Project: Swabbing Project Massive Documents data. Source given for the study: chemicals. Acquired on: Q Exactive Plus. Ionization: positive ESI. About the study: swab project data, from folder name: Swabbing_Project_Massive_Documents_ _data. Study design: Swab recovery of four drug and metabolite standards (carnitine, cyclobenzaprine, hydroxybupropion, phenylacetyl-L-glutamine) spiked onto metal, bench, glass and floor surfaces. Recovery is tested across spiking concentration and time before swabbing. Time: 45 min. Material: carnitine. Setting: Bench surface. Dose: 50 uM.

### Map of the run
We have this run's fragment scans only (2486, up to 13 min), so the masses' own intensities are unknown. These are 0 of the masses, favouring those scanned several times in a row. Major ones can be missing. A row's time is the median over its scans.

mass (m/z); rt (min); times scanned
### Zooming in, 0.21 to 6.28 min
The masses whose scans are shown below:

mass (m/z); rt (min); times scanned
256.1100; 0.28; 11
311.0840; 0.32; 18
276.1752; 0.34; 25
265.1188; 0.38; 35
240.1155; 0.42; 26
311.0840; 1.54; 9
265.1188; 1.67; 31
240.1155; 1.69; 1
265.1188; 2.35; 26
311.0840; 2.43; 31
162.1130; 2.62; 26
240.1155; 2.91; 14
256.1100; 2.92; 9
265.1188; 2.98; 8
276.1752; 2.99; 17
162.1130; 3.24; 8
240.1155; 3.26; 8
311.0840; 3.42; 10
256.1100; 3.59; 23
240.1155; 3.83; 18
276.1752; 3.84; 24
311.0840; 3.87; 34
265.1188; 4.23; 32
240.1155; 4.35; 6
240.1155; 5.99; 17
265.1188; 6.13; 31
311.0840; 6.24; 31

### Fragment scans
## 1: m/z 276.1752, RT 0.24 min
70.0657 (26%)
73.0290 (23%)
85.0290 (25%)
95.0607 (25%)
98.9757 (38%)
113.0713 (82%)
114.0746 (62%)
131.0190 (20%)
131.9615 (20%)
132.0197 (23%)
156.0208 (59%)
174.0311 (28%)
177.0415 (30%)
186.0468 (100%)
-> Likely inorganic or metal-containing ion. A better scan would help confirm this. (p = 0.78)

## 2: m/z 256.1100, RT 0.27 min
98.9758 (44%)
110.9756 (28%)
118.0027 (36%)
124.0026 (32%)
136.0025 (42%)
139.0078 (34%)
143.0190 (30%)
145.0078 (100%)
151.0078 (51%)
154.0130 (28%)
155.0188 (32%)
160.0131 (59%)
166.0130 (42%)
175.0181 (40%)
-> Likely inorganic or metal-containing ion. A better scan would help confirm this. (p = 0.78)

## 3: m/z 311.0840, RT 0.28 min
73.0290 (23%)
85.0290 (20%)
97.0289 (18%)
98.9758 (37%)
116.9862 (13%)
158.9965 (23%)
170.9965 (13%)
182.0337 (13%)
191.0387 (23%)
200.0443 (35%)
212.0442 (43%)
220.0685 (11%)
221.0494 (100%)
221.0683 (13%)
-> Probably not a sample metabolite as such: calcium adduct ion, CaC10H23O6S+. (p = 0.70)

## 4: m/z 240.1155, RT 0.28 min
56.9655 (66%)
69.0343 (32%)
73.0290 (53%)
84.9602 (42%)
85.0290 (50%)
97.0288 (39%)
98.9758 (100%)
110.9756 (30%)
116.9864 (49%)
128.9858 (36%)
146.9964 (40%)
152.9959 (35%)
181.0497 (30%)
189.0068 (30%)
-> Probably not a sample metabolite as such: calcium adduct ion, CaC10H20N2O2+. (p = 0.69)

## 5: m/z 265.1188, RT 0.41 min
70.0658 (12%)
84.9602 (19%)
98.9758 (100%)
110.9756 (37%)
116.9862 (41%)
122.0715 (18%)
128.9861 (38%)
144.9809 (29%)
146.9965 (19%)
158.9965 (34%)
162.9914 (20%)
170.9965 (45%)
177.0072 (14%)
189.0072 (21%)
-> Probably not a sample metabolite as such: calcium adduct ion, CaC7H21N4O4+. (p = 0.87)

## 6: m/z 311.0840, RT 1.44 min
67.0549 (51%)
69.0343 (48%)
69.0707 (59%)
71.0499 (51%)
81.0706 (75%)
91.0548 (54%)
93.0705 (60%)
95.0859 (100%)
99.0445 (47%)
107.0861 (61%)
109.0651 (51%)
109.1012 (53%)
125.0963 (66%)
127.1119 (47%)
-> Probably not a sample metabolite as such: calcium adduct ion, CaC16H17NO3+. A better scan would help confirm this. (p = 0.70)

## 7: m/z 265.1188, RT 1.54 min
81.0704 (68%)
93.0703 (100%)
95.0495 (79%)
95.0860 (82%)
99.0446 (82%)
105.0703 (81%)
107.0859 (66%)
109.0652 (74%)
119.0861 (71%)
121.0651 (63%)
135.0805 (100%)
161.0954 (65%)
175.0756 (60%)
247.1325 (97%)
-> [M+H]+ of C13H16N2O4, probably Phenylacetylglutamine, NC(=O)CCC(NC(=O)Cc1ccccc1)C(=O)O. (p = 0.73). Class: Carboxylic acids and derivatives. A better scan would help confirm this.
Fragment ions:
m/z 175.0756 C11H11O2+
m/z 161.0954 C11H13O+
m/z 135.0805 C9H11O+
m/z 121.0651 C8H9O+ from *C(=O)Cc1ccccc1
m/z 119.0861 C9H11+
m/z 109.0652 C7H9O+
m/z 107.0859 C8H11+
m/z 105.0703 C8H9+
m/z 99.0446 C5H7O2+
m/z 95.0860 C7H11+
m/z 95.0495 C6H7O+
m/z 93.0703 C7H9+ from *Cc1ccccc1
m/z 81.0704 C6H9+
Chance of each structure for C13H16N2O4 [M+H]+:
0.73 Phenylacetylglutamine, NC(=O)CCC(NC(=O)Cc1ccccc1)C(=O)O
0.27 other

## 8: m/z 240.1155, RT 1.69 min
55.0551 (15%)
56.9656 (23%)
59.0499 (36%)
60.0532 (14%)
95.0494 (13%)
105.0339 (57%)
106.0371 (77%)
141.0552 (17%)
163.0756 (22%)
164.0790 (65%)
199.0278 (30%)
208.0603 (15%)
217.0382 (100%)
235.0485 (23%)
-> Small ions: 59.0499 C3H7O+, 55.0551 C4H7+.

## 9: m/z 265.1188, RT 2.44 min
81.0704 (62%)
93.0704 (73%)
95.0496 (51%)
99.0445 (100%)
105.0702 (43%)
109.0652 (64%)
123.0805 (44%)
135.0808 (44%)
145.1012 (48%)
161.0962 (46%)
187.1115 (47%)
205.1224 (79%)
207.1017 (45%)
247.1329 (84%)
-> [M+H]+ of C13H16N2O4, probably Phenylacetylglutamine, NC(=O)CCC(NC(=O)Cc1ccccc1)C(=O)O. (p = 0.74). Class: Carboxylic acids and derivatives. A better scan would help confirm this.
Fragment ions:
m/z 207.1017 C12H15O3+
m/z 161.0962 C11H13O+
m/z 145.1012 C11H13+
m/z 135.0808 C9H11O+
m/z 123.0805 C8H11O+
m/z 109.0652 C7H9O+
m/z 105.0702 C8H9+
m/z 99.0445 C5H7O2+
m/z 95.0496 C6H7O+
m/z 93.0704 C7H9+ from *Cc1ccccc1
m/z 81.0704 C6H9+
Chance of each structure for C13H16N2O4 [M+H]+:
0.74 Phenylacetylglutamine, NC(=O)CCC(NC(=O)Cc1ccccc1)C(=O)O
0.26 other

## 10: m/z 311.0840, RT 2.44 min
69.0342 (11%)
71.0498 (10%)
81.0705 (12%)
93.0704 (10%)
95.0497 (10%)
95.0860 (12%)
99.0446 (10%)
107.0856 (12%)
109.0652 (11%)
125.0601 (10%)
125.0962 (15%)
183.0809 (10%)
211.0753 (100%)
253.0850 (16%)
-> Likely metal adduct ion. (p = 0.51)

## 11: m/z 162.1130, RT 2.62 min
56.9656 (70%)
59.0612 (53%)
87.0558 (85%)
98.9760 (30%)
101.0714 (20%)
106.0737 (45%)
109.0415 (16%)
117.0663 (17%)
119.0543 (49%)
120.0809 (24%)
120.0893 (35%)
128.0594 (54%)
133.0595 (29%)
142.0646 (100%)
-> Ion formula C7H16NO3+; adduct and structure open. A better scan would help confirm this. Some main peaks are unassigned, so the spectrum may be mixed.

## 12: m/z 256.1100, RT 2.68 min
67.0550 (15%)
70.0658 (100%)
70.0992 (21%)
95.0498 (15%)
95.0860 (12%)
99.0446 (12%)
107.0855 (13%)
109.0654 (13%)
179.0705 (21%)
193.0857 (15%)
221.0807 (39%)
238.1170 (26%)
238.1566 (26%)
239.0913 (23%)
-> Small ions: 109.0654 C7H9O+, 107.0855 C8H11+, 99.0446 C5H7O2+, 95.0860 C7H11+, 95.0498 C6H7O+, 70.0658 C4H8N+, 67.0550 C5H7+.

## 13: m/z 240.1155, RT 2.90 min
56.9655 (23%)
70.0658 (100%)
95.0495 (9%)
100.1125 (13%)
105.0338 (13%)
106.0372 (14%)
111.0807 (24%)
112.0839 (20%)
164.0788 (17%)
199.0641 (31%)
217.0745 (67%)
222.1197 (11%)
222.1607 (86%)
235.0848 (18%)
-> Small ions: 100.1125 C6H14N+, 70.0658 C4H8N+.

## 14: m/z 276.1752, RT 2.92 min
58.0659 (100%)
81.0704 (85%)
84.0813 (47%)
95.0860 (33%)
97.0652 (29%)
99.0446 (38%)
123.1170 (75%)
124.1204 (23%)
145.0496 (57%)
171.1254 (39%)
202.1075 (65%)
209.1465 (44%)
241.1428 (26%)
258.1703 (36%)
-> Candidate ion formulas, none certain: C20H22N+ 0.58. Top candidate: [M+H]+ of C20H21N. Under C20H22N+: peaks explained: 123.1170 C9H15+, 95.0860 C7H11+, 84.0813 C5H10N+, 81.0704 C6H9+, 58.0659 C3H8N+.

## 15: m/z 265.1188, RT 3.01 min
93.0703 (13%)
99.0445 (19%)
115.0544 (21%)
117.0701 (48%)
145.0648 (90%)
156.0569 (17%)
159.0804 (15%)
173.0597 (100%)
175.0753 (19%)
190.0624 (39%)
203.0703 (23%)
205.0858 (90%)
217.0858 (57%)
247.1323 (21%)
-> Likely formula C13H16N2O4 ([M+H]+, ion C13H17N2O4+). (p = 0.74).
Fragment ions:
m/z 205.0858 C12H13O3+
m/z 203.0703 C12H11O3+
m/z 190.0624 C11H10O3+•
m/z 175.0753 C11H11O2+
m/z 173.0597 C11H9O2+
m/z 159.0804 C11H11O+
m/z 156.0569 C11H8O+•
m/z 145.0648 C10H9O+
m/z 117.0701 C9H9+
m/z 115.0544 C9H7+
m/z 99.0445 C5H7O2+
m/z 93.0703 C7H9+

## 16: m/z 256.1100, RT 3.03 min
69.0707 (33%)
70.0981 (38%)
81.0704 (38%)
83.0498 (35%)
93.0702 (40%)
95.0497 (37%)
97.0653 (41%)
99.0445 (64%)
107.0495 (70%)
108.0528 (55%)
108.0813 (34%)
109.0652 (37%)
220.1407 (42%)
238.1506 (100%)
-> Small ions: 108.0813 C7H10N+, 95.0497 C6H7O+, 93.0702 C7H9+, 83.0498 C5H7O+, 81.0704 C6H9+, 69.0707 C5H9+.

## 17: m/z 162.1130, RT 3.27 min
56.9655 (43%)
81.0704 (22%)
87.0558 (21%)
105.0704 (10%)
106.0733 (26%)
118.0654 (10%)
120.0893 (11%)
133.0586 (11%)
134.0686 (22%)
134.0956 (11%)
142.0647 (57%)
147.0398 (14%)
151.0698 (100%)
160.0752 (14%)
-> Tentative composition C7H16NO3+. Some main peaks are unassigned, so the spectrum may be mixed.

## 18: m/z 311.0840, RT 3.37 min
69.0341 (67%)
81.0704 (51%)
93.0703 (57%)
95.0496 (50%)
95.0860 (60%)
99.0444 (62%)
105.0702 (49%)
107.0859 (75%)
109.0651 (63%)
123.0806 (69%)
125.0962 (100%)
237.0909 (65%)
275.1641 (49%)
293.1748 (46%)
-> Small ions: 107.0859 C8H11+, 105.0702 C8H9+, 95.0860 C7H11+, 93.0703 C7H9+, 81.0704 C6H9+, 69.0341 C4H5O+. Candidate ion formulas, none certain: C18H16O3P+ 0.39; C19H16ClO2+ 0.38.

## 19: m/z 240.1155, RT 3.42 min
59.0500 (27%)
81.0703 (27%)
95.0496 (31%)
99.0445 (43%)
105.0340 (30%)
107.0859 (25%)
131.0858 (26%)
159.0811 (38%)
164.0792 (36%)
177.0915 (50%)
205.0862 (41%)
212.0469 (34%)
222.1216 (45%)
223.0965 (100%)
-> Small ions: 131.0858 C10H11+, 107.0859 C8H11+, 81.0703 C6H9+, 59.0500 C3H7O+.

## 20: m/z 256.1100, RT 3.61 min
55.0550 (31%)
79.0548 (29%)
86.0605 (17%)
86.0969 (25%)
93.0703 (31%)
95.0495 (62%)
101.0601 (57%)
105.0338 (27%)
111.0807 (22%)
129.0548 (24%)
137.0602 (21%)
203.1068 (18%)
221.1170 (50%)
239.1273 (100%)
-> Small ions: 93.0703 C7H9+, 86.0969 C5H12N+, 86.0605 C4H8NO+, 79.0548 C6H7+, 55.0550 C4H7+.

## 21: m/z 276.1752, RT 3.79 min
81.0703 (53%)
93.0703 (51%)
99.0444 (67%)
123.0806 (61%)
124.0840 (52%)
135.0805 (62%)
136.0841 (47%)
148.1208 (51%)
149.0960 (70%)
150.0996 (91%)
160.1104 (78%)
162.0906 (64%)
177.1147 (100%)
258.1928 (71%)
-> Tentative composition C20H22N+. This spectrum alone may not be enough to confirm it.

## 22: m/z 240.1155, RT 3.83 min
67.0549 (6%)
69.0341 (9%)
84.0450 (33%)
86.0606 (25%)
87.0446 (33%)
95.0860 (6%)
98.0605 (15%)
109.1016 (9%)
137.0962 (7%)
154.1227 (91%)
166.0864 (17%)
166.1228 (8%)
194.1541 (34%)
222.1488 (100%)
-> Small ions: 109.1016 C8H13+, 95.0860 C7H11+, 86.0606 C4H8NO+, 84.0450 C4H6NO+, 69.0341 C4H5O+, 67.0549 C5H7+.

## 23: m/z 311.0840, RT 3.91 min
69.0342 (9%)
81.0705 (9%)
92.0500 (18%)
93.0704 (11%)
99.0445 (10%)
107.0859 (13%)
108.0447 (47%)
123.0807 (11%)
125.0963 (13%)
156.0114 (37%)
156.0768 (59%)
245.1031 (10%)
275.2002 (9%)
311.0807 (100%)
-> Likely Sulfadimethoxine, COc1cc(NS(=O)(=O)c2ccc(N)cc2)nc(OC)n1 or a close isomer (C12H14N4O4S, [M+H]+). (p = 0.75).
Fragment ions:
m/z 311.0807 precursor
m/z 245.1031 C12H13N4O2+
m/z 156.0768 C6H10N3O2+
m/z 156.0114 C6H6NO2S+
m/z 125.0963 C8H13O+
m/z 123.0807 C8H11O+
m/z 108.0447 C6H6NO+
m/z 107.0859 C8H11+
m/z 99.0445 C5H7O2+
m/z 93.0704 C7H9+
m/z 92.0500 C6H6N+
m/z 81.0705 C6H9+
m/z 69.0342 C4H5O+
Chance of each structure for C12H14N4O4S [M+H]+:
0.36 Sulfadimethoxine, COc1cc(NS(=O)(=O)c2ccc(N)cc2)nc(OC)n1
0.11 Sulfadoxine, COc1ncnc(NS(=O)(=O)c2ccc(N)cc2)c1OC
0.04 sulphamoprine, COc1cc(OC)nc(NS(=O)(=O)c2ccc(N)cc2)n1
0.49 other

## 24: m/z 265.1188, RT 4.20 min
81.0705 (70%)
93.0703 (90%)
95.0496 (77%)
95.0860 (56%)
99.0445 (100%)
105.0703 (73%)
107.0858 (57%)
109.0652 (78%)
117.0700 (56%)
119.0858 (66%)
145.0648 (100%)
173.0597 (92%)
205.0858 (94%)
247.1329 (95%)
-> Tentative composition C13H17N2O4+. (p = 0.60).
Fragment ions:
m/z 205.0858 C12H13O3+
m/z 173.0597 C11H9O2+
m/z 145.0648 C10H9O+
m/z 119.0858 C9H11+
m/z 117.0700 C9H9+
m/z 109.0652 C7H9O+
m/z 107.0858 C8H11+
m/z 105.0703 C8H9+
m/z 99.0445 C5H7O2+
m/z 95.0860 C7H11+
m/z 95.0496 C6H7O+
m/z 93.0703 C7H9+
m/z 81.0705 C6H9+

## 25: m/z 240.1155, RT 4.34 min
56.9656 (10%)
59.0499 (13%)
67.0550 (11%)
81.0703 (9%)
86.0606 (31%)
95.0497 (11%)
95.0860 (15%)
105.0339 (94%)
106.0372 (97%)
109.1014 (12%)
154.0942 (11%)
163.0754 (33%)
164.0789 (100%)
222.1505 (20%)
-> Small ions: 109.1014 C8H13+, 95.0860 C7H11+, 86.0606 C4H8NO+, 81.0703 C6H9+, 67.0550 C5H7+, 59.0499 C3H7O+.

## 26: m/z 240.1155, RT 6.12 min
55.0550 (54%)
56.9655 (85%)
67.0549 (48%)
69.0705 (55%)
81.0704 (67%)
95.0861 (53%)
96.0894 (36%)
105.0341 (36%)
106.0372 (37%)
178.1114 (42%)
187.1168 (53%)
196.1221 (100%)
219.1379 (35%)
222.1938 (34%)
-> Tentative composition C13H19ClNO+.

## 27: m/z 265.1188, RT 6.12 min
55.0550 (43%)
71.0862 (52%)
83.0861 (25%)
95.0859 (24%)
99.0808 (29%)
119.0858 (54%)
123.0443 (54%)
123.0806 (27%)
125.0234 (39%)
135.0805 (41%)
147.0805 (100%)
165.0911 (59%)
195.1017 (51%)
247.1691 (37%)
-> Tentative composition C13H17N2O4+. (p = 0.60).
Fragment ions:
m/z 195.1017 C11H15O3+
m/z 165.0911 C10H13O2+
m/z 147.0805 C10H11O+
m/z 135.0805 C9H11O+
m/z 125.0234 C6H5O3+
m/z 123.0806 C8H11O+
m/z 123.0443 C7H7O2+
m/z 119.0858 C9H11+
m/z 99.0808 C6H11O+
m/z 95.0859 C7H11+
m/z 83.0861 C6H11+
m/z 71.0862 C5H11+
m/z 55.0550 C4H7+

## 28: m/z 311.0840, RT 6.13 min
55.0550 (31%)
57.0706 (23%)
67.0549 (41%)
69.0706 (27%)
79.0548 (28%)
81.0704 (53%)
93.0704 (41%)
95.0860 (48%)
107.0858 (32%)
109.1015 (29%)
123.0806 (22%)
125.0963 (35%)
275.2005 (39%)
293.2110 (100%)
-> Small ions: 109.1015 C8H13+, 107.0858 C8H11+, 95.0860 C7H11+, 93.0704 C7H9+, 81.0704 C6H9+, 79.0548 C6H7+, 69.0706 C5H9+, 67.0549 C5H7+, 57.0706 C4H9+, 55.0550 C4H7+.

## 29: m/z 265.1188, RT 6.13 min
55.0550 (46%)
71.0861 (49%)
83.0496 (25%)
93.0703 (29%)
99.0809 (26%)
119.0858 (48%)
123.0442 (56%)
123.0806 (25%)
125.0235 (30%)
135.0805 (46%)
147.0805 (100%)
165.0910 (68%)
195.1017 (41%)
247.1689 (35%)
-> Tentative composition C13H17N2O4+. (p = 0.60).
Fragment ions:
m/z 195.1017 C11H15O3+
m/z 165.0910 C10H13O2+
m/z 147.0805 C10H11O+
m/z 135.0805 C9H11O+
m/z 125.0235 C6H5O3+
m/z 123.0806 C8H11O+
m/z 123.0442 C7H7O2+
m/z 119.0858 C9H11+
m/z 99.0809 C6H11O+
m/z 93.0703 C7H9+
m/z 83.0496 C5H7O+
m/z 71.0861 C5H11+
m/z 55.0550 C4H7+

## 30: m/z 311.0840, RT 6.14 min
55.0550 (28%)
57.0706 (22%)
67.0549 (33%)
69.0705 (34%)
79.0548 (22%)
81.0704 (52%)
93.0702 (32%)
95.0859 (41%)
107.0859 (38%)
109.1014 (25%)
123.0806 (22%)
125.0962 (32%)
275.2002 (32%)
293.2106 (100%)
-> Small ions: 109.1014 C8H13+, 107.0859 C8H11+, 95.0859 C7H11+, 93.0702 C7H9+, 81.0704 C6H9+, 79.0548 C6H7+, 69.0705 C5H9+, 67.0549 C5H7+, 57.0706 C4H9+, 55.0550 C4H7+.

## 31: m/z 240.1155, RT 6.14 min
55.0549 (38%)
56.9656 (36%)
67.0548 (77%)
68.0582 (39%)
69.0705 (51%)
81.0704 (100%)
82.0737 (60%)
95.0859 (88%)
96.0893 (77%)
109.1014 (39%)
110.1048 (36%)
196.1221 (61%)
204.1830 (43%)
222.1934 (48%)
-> Small ions: 109.1014 C8H13+, 95.0859 C7H11+, 81.0704 C6H9+, 69.0705 C5H9+, 67.0548 C5H7+, 55.0549 C4H7+.

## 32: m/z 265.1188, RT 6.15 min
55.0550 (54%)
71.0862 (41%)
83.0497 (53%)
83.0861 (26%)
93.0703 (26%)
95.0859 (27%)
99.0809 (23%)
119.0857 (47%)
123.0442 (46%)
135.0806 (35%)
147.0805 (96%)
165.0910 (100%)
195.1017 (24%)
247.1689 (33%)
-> Tentative composition C13H17N2O4+. (p = 0.60).
Fragment ions:
m/z 195.1017 C11H15O3+
m/z 165.0910 C10H13O2+
m/z 147.0805 C10H11O+
m/z 135.0806 C9H11O+
m/z 123.0442 C7H7O2+
m/z 119.0857 C9H11+
m/z 99.0809 C6H11O+
m/z 95.0859 C7H11+
m/z 93.0703 C7H9+
m/z 83.0861 C6H11+
m/z 83.0497 C5H7O+
m/z 71.0862 C5H11+
m/z 55.0550 C4H7+

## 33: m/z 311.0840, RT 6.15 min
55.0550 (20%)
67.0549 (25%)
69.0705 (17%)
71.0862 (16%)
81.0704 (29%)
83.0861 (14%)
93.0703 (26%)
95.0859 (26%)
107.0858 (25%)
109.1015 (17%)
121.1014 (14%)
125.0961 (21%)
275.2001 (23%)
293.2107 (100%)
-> Small ions: 109.1015 C8H13+, 107.0858 C8H11+, 95.0859 C7H11+, 93.0703 C7H9+, 83.0861 C6H11+, 81.0704 C6H9+, 71.0862 C5H11+, 69.0705 C5H9+, 67.0549 C5H7+, 55.0550 C4H7+.

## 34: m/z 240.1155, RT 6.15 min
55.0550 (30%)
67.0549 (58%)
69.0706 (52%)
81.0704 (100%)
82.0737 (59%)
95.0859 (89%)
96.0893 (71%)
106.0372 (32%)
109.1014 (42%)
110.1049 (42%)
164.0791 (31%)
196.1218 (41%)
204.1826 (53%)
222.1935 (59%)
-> Small ions: 109.1014 C8H13+, 95.0859 C7H11+, 81.0704 C6H9+, 69.0706 C5H9+, 67.0549 C5H7+, 55.0550 C4H7+.

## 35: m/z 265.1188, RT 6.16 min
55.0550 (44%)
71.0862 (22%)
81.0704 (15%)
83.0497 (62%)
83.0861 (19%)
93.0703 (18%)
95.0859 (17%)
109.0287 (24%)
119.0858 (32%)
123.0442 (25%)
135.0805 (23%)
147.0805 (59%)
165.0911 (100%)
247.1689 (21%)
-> Tentative composition C13H17N2O4+. (p = 0.60).
Fragment ions:
m/z 165.0911 C10H13O2+
m/z 147.0805 C10H11O+
m/z 135.0805 C9H11O+
m/z 123.0442 C7H7O2+
m/z 119.0858 C9H11+
m/z 109.0287 C6H5O2+
m/z 95.0859 C7H11+
m/z 93.0703 C7H9+
m/z 83.0861 C6H11+
m/z 83.0497 C5H7O+
m/z 81.0704 C6H9+
m/z 71.0862 C5H11+
m/z 55.0550 C4H7+

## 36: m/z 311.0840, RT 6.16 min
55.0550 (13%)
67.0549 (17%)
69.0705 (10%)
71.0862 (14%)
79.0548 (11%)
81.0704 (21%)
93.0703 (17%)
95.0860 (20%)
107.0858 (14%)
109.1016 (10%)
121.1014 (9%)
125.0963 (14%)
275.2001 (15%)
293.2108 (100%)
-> Small ions: 109.1016 C8H13+, 107.0858 C8H11+, 95.0860 C7H11+, 93.0703 C7H9+, 81.0704 C6H9+, 79.0548 C6H7+, 71.0862 C5H11+, 69.0705 C5H9+, 67.0549 C5H7+, 55.0550 C4H7+.

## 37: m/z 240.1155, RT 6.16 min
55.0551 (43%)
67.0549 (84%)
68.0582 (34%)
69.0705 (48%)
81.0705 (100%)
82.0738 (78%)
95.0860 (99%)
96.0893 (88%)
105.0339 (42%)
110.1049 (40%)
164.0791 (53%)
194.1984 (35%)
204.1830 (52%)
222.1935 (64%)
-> Small ions: 95.0860 C7H11+, 81.0705 C6H9+, 69.0705 C5H9+, 67.0549 C5H7+, 55.0551 C4H7+.

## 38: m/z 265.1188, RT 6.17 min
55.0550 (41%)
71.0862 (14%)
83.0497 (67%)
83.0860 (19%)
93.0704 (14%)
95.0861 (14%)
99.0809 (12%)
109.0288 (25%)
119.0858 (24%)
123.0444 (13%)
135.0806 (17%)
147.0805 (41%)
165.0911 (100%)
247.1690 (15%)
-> Tentative composition C13H17N2O4+. (p = 0.60).
Fragment ions:
m/z 165.0911 C10H13O2+
m/z 147.0805 C10H11O+
m/z 135.0806 C9H11O+
m/z 123.0444 C7H7O2+
m/z 119.0858 C9H11+
m/z 109.0288 C6H5O2+
m/z 99.0809 C6H11O+
m/z 95.0861 C7H11+
m/z 93.0704 C7H9+
m/z 83.0860 C6H11+
m/z 83.0497 C5H7O+
m/z 71.0862 C5H11+
m/z 55.0550 C4H7+

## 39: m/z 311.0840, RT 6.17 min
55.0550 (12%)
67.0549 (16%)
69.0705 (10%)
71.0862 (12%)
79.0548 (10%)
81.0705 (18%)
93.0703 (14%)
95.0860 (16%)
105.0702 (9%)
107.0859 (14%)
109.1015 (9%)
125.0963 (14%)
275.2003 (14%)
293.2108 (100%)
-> Small ions: 109.1015 C8H13+, 107.0859 C8H11+, 105.0702 C8H9+, 95.0860 C7H11+, 93.0703 C7H9+, 81.0705 C6H9+, 79.0548 C6H7+, 71.0862 C5H11+, 69.0705 C5H9+, 67.0549 C5H7+, 55.0550 C4H7+.

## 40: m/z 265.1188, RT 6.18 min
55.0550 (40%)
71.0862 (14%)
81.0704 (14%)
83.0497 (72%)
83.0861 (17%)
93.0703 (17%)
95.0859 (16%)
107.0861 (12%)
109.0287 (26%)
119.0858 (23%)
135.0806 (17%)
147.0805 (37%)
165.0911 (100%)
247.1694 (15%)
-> Tentative composition C13H17N2O4+. (p = 0.60).
Fragment ions:
m/z 165.0911 C10H13O2+
m/z 147.0805 C10H11O+
m/z 135.0806 C9H11O+
m/z 119.0858 C9H11+
m/z 109.0287 C6H5O2+
m/z 107.0861 C8H11+
m/z 95.0859 C7H11+
m/z 93.0703 C7H9+
m/z 83.0861 C6H11+
m/z 83.0497 C5H7O+
m/z 81.0704 C6H9+
m/z 71.0862 C5H11+
m/z 55.0550 C4H7+

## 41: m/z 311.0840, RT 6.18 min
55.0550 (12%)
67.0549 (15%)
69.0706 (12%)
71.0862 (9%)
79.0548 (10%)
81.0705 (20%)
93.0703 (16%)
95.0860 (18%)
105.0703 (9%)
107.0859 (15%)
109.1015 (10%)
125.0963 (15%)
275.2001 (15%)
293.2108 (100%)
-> Small ions: 109.1015 C8H13+, 107.0859 C8H11+, 105.0703 C8H9+, 95.0860 C7H11+, 93.0703 C7H9+, 81.0705 C6H9+, 79.0548 C6H7+, 71.0862 C5H11+, 69.0706 C5H9+, 67.0549 C5H7+, 55.0550 C4H7+.

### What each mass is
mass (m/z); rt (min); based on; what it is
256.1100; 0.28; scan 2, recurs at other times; probably an inorganic or metal-containing ion (perhaps background, or a peak's tail)
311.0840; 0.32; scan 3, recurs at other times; probably a calcium adduct ion (perhaps background, or a peak's tail)
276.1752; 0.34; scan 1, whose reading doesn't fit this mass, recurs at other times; not assigned (perhaps background, or a peak's tail)
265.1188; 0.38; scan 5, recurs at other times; probably a calcium adduct ion (perhaps background, or a peak's tail)
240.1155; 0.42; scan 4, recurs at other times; probably a calcium adduct ion (perhaps background, or a peak's tail)
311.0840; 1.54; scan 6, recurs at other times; probably a calcium adduct ion (perhaps background, or a peak's tail)
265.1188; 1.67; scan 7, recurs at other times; likely Phenylacetylglutamine, C13H16N2O4 [M+H]+ (perhaps background, or a peak's tail)
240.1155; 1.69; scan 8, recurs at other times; not assigned (perhaps background, or a peak's tail)
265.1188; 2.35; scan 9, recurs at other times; likely Phenylacetylglutamine, C13H16N2O4 [M+H]+ (perhaps background, or a peak's tail)
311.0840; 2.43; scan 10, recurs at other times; probably a metal adduct ion (perhaps background, or a peak's tail)
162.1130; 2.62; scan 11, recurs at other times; probably C7H16NO3+ (the spectrum may be mixed) (perhaps background, or a peak's tail)
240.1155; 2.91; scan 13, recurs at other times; not assigned (perhaps background, or a peak's tail)
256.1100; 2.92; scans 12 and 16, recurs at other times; not assigned (perhaps background, or a peak's tail)
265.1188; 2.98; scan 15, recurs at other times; probably C13H16N2O4 [M+H]+ (perhaps background, or a peak's tail)
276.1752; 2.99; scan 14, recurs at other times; not assigned (perhaps background, or a peak's tail)
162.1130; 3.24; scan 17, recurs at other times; tentatively C7H16NO3+ (the spectrum may be mixed) (perhaps background, or a peak's tail)
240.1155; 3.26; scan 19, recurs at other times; not assigned (perhaps background, or a peak's tail)
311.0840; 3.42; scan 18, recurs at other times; not assigned (perhaps background, or a peak's tail)
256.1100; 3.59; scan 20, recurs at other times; not assigned (perhaps background, or a peak's tail)
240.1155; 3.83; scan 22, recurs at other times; not assigned (perhaps background, or a peak's tail)
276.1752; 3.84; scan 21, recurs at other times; tentatively C20H22N+ (perhaps background, or a peak's tail)
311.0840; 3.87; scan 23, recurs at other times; likely Sulfadimethoxine or an isomer, C12H14N4O4S [M+H]+, often an added standard (perhaps background, or a peak's tail)
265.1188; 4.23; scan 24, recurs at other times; tentatively C13H17N2O4+ (perhaps background, or a peak's tail)
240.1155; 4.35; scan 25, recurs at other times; not assigned (perhaps background, or a peak's tail)
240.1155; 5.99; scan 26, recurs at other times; tentatively C13H19ClNO+ (perhaps background, or a peak's tail)
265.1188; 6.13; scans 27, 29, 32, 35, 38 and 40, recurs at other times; tentatively C13H17N2O4+ (perhaps background, or a peak's tail)
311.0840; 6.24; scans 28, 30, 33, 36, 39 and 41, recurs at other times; not assigned (perhaps background, or a peak's tail)